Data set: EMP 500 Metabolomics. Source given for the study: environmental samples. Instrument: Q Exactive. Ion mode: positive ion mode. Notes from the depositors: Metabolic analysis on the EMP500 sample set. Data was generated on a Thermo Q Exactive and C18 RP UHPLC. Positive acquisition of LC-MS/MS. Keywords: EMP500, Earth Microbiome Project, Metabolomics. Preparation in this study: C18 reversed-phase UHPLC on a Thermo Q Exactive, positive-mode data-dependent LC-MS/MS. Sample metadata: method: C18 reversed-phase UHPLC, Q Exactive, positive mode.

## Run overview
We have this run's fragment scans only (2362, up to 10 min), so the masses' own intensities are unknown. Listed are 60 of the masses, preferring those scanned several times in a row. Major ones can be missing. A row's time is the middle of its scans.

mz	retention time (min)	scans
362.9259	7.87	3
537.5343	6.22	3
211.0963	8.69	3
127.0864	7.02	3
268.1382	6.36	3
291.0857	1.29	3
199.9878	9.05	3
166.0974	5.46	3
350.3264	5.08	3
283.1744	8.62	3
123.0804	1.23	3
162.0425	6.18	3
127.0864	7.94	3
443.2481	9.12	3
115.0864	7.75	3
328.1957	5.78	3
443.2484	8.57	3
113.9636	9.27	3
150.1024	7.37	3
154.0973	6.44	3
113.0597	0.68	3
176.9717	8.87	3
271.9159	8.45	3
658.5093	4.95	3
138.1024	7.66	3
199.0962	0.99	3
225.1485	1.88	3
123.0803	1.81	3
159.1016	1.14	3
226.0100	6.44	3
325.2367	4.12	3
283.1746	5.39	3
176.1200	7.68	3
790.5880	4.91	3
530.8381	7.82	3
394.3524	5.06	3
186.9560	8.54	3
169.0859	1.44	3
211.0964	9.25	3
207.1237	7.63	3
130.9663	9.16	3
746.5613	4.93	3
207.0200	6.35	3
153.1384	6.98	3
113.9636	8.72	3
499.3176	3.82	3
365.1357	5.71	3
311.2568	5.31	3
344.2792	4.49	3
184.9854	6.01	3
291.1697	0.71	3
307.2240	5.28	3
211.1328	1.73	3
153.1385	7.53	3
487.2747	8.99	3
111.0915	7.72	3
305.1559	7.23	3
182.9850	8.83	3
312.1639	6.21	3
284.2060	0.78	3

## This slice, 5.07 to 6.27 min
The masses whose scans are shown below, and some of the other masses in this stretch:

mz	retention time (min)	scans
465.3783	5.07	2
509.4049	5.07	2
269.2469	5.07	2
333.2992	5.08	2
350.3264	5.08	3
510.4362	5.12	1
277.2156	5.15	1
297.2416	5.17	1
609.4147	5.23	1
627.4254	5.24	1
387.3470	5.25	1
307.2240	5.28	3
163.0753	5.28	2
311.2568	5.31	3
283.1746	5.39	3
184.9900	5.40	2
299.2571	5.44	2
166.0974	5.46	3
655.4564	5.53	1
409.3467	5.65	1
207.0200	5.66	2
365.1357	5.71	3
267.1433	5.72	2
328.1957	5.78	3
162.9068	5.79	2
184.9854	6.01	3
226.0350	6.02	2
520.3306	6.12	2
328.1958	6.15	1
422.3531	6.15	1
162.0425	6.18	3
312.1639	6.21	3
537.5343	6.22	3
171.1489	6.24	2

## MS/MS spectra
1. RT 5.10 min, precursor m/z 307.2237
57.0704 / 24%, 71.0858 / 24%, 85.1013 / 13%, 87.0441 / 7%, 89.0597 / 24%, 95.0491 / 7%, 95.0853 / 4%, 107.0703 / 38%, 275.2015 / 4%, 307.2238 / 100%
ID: C17H32NaO3+; most likely C17H32O3 as [M+Na]+. No structure assigned. This ion alone may not settle the call. Confidence 0.77.
Assigned peaks:
m/z 307.2238 C17H32NaO3+ (precursor)
m/z 107.0703 C4H11O3+
m/z 95.0853 C7H11+
m/z 95.0491 C6H7O+
m/z 87.0441 C4H7O2+
m/z 85.1013 C6H13+
m/z 71.0858 C5H11+
m/z 57.0704 C4H9+

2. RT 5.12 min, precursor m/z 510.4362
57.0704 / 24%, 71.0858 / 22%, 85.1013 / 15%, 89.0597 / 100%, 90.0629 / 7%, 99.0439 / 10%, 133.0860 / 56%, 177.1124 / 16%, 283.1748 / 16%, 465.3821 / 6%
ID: Tentatively CCCCCCCCCCCCCCCOCCOCCOCCOCCOCCOCCO or a related isomer (C27H56O7, [M+NH4]+). Confidence 0.52. Likely class: Organooxygen compounds.
Candidates for C27H56O7 [M+NH4]+, with the chance of each:
CCCCCCCCCCCCCCCOCCOCCOCCOCCOCCOCCO, p=0.37
other, p=0.63
Assigned peaks:
m/z 283.1748 C12H27O7+
m/z 99.0439 C5H7O2+
m/z 85.1013 C6H13+
m/z 71.0858 C5H11+
m/z 57.0704 C4H9+

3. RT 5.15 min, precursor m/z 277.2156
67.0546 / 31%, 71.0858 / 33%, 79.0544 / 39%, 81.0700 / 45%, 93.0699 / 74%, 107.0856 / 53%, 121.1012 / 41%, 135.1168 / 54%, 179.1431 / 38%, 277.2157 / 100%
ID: The ion is C18H29O2+. May be an in-source fragment. Confidence 1.00.
Assigned peaks:
m/z 277.2157 C18H29O2+ (precursor)
m/z 179.1431 C12H19O+ (loss of C6H10O)
m/z 135.1168 C10H15+
m/z 121.1012 C9H13+
m/z 107.0856 C8H11+
m/z 93.0699 C7H9+
m/z 81.0700 C6H9+
m/z 79.0544 C6H7+
m/z 71.0858 C5H11+
m/z 67.0546 C5H7+

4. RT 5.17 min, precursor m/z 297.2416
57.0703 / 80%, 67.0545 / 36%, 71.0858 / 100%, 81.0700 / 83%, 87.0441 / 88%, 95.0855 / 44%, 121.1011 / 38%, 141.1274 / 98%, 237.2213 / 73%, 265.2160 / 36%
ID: The ion is C18H33O3+. Confidence 1.00.
Assigned peaks:
m/z 265.2160 C17H29O2+ (loss of CH4O)
m/z 237.2213 C16H29O+ (loss of C2H4O2)
m/z 141.1274 C9H17O+
m/z 121.1011 C9H13+
m/z 95.0855 C7H11+
m/z 87.0441 C4H7O2+
m/z 81.0700 C6H9+
m/z 71.0858 C5H11+
m/z 67.0545 C5H7+
m/z 57.0703 C4H9+

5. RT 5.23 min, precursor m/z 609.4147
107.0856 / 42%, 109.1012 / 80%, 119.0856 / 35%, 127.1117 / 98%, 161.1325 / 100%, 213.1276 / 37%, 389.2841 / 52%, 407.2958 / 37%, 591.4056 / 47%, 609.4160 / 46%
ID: The ion is C38H57O6+. Confidence 0.91.
Assigned peaks:
m/z 609.4160 C38H57O6+ (precursor)
m/z 591.4056 C38H55O5+ (loss of H2O)
m/z 407.2958 C28H39O2+
m/z 389.2841 C28H37O+
m/z 213.1276 C15H17O+
m/z 161.1325 C12H17+
m/z 127.1117 C8H15O+
m/z 119.0856 C9H11+
m/z 109.1012 C8H13+
m/z 107.0856 C8H11+

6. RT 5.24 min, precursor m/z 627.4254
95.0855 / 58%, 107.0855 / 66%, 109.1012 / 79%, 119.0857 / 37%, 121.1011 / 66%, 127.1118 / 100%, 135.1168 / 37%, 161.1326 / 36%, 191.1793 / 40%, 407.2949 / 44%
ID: Best ion formula, uncertain: C38H59O7+. This ion alone may not settle the call. Confidence 0.82.
Assigned peaks:
m/z 407.2949 C28H39O2+
m/z 191.1793 C14H23+
m/z 161.1326 C12H17+
m/z 135.1168 C10H15+
m/z 127.1118 C8H15O+
m/z 121.1011 C9H13+
m/z 119.0857 C9H11+
m/z 109.1012 C8H13+
m/z 107.0855 C8H11+
m/z 95.0855 C7H11+

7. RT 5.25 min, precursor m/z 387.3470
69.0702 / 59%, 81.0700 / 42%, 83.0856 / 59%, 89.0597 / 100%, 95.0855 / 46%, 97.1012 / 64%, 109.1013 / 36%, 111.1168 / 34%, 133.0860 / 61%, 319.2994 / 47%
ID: By mass alone: 133.0860 C6H13O3+, 111.1168 C8H15+, 109.1013 C8H13+, 97.1012 C7H13+, 95.0855 C7H11+, 89.0597 C4H9O2+, 83.0856 C6H11+, 81.0700 C6H9+, 69.0702 C5H9+. No confident formula. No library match.

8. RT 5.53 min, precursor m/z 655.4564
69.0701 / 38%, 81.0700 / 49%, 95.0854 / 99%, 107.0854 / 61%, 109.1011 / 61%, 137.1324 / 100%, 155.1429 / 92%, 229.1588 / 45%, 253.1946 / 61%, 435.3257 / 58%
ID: Best ion formula, uncertain: C40H63O7+. Confidence 0.79.
Assigned peaks:
m/z 435.3257 C30H43O2+
m/z 253.1946 C19H25+
m/z 229.1588 C16H21O+
m/z 155.1429 C10H19O+
m/z 137.1324 C10H17+
m/z 109.1011 C8H13+
m/z 107.0854 C8H11+
m/z 95.0854 C7H11+
m/z 81.0700 C6H9+
m/z 69.0701 C5H9+

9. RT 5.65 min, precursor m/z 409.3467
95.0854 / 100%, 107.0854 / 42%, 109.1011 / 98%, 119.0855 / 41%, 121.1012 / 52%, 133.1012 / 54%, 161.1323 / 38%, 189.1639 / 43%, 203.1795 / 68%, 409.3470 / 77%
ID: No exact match. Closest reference: Beta-Boswellic acid, CC1CCC2(C)CCC3(C)C(=CCC4C5(C)CCC(O)C(C)(C(=O)O)C5CCC43C)C2C1C ([M+H-H2O]+ 439.3571), shifted by -30.0106 (-CH2O). 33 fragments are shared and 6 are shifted. Ion formula C29H45O+.
Assigned peaks:
m/z 409.3470 C29H45O+ (precursor)
m/z 203.1795 C15H23+
m/z 189.1639 C14H21+
m/z 161.1323 C12H17+
m/z 133.1012 C10H13+
m/z 121.1012 C9H13+
m/z 119.0855 C9H11+
m/z 109.1011 C8H13+
m/z 107.0854 C8H11+
m/z 95.0854 C7H11+

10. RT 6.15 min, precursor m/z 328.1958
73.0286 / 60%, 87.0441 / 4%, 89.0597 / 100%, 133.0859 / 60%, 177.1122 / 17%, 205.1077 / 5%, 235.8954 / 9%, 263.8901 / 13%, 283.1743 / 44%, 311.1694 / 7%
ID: [M+NH4]+ of C13H26O8, probably O=COCCOCCOCCOCCOCCOCCO. Confidence 0.75. Likely class: Carboxylic acids and derivatives.
Candidates for C13H26O8 [M+NH4]+, with the chance of each:
O=COCCOCCOCCOCCOCCOCCO, p=0.75
other, p=0.25
Assigned peaks:
m/z 311.1694 C13H27O8+ (loss of NH3)
m/z 283.1743 C12H27O7+ (loss of CH3NO)
m/z 177.1122 C8H17O4+
m/z 133.0859 C6H13O3+
m/z 89.0597 C4H9O2+
m/z 73.0286 C3H5O2+

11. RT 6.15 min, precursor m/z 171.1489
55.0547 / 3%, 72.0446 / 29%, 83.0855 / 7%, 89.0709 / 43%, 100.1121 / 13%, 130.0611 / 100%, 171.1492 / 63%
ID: C9H19N2O+; most likely C9H18N2O as [M+H]+. No structure assigned.

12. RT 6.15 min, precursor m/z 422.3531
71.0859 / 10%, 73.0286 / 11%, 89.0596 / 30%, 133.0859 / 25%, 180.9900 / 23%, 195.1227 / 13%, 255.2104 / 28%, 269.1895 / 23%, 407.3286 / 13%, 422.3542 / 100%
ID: By mass alone: 133.0859 C6H13O3+, 89.0596 C4H9O2+, 73.0286 C3H5O2+, 71.0859 C5H11+. No confident formula. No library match.

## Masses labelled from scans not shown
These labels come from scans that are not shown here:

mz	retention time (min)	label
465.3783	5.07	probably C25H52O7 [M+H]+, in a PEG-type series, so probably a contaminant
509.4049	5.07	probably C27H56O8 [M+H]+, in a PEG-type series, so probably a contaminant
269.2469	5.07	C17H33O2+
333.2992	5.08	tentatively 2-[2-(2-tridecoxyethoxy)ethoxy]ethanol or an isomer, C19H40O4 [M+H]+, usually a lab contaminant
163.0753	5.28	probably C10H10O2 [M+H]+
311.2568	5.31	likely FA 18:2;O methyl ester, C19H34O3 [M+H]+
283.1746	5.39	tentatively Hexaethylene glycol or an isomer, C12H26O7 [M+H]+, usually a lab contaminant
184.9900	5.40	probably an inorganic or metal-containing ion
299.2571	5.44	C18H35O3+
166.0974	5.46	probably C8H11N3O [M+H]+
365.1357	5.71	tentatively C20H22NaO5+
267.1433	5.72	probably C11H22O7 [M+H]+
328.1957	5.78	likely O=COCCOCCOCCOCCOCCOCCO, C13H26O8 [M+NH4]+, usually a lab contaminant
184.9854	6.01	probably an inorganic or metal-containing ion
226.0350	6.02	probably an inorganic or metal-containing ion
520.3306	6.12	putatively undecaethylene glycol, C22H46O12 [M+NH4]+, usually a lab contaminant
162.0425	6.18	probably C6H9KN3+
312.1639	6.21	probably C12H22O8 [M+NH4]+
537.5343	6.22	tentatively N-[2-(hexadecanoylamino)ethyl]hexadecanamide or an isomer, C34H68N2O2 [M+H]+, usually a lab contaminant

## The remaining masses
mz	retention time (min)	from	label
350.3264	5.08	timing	probably [M+NH4]+ of the molecule that gives 333.2992 (tentatively 2-[2-(2-tridecoxyethoxy)ethoxy]ethanol or an isomer), usually a lab contaminant
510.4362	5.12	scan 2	tentatively CCCCCCCCCCCCCCCOCCOCCOCCOCCOCCOCCO or an isomer, C27H56O7 [M+NH4]+, usually a lab contaminant
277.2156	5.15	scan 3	C18H29O2+
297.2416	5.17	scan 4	C18H33O3+
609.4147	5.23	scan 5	C38H57O6+
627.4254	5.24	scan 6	tentatively C38H59O7+
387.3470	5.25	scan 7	unknown
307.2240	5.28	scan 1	probably C17H32O3 [M+Na]+
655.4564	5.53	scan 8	tentatively C40H63O7+
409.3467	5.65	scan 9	C29H45O+
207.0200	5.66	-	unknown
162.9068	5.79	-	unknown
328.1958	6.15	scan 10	likely O=COCCOCCOCCOCCOCCOCCO, C13H26O8 [M+NH4]+, usually a lab contaminant
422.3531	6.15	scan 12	unknown
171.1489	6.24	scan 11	probably C9H18N2O [M+H]+

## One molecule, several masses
- At 5.08 min, 2 masses probably come from one molecule, tentatively 2-[2-(2-tridecoxyethoxy)ethoxy]ethanol or an isomer (C19H40O4), usually a lab contaminant: 333.2992 [M+H]+ and 350.3264 [M+NH4]+.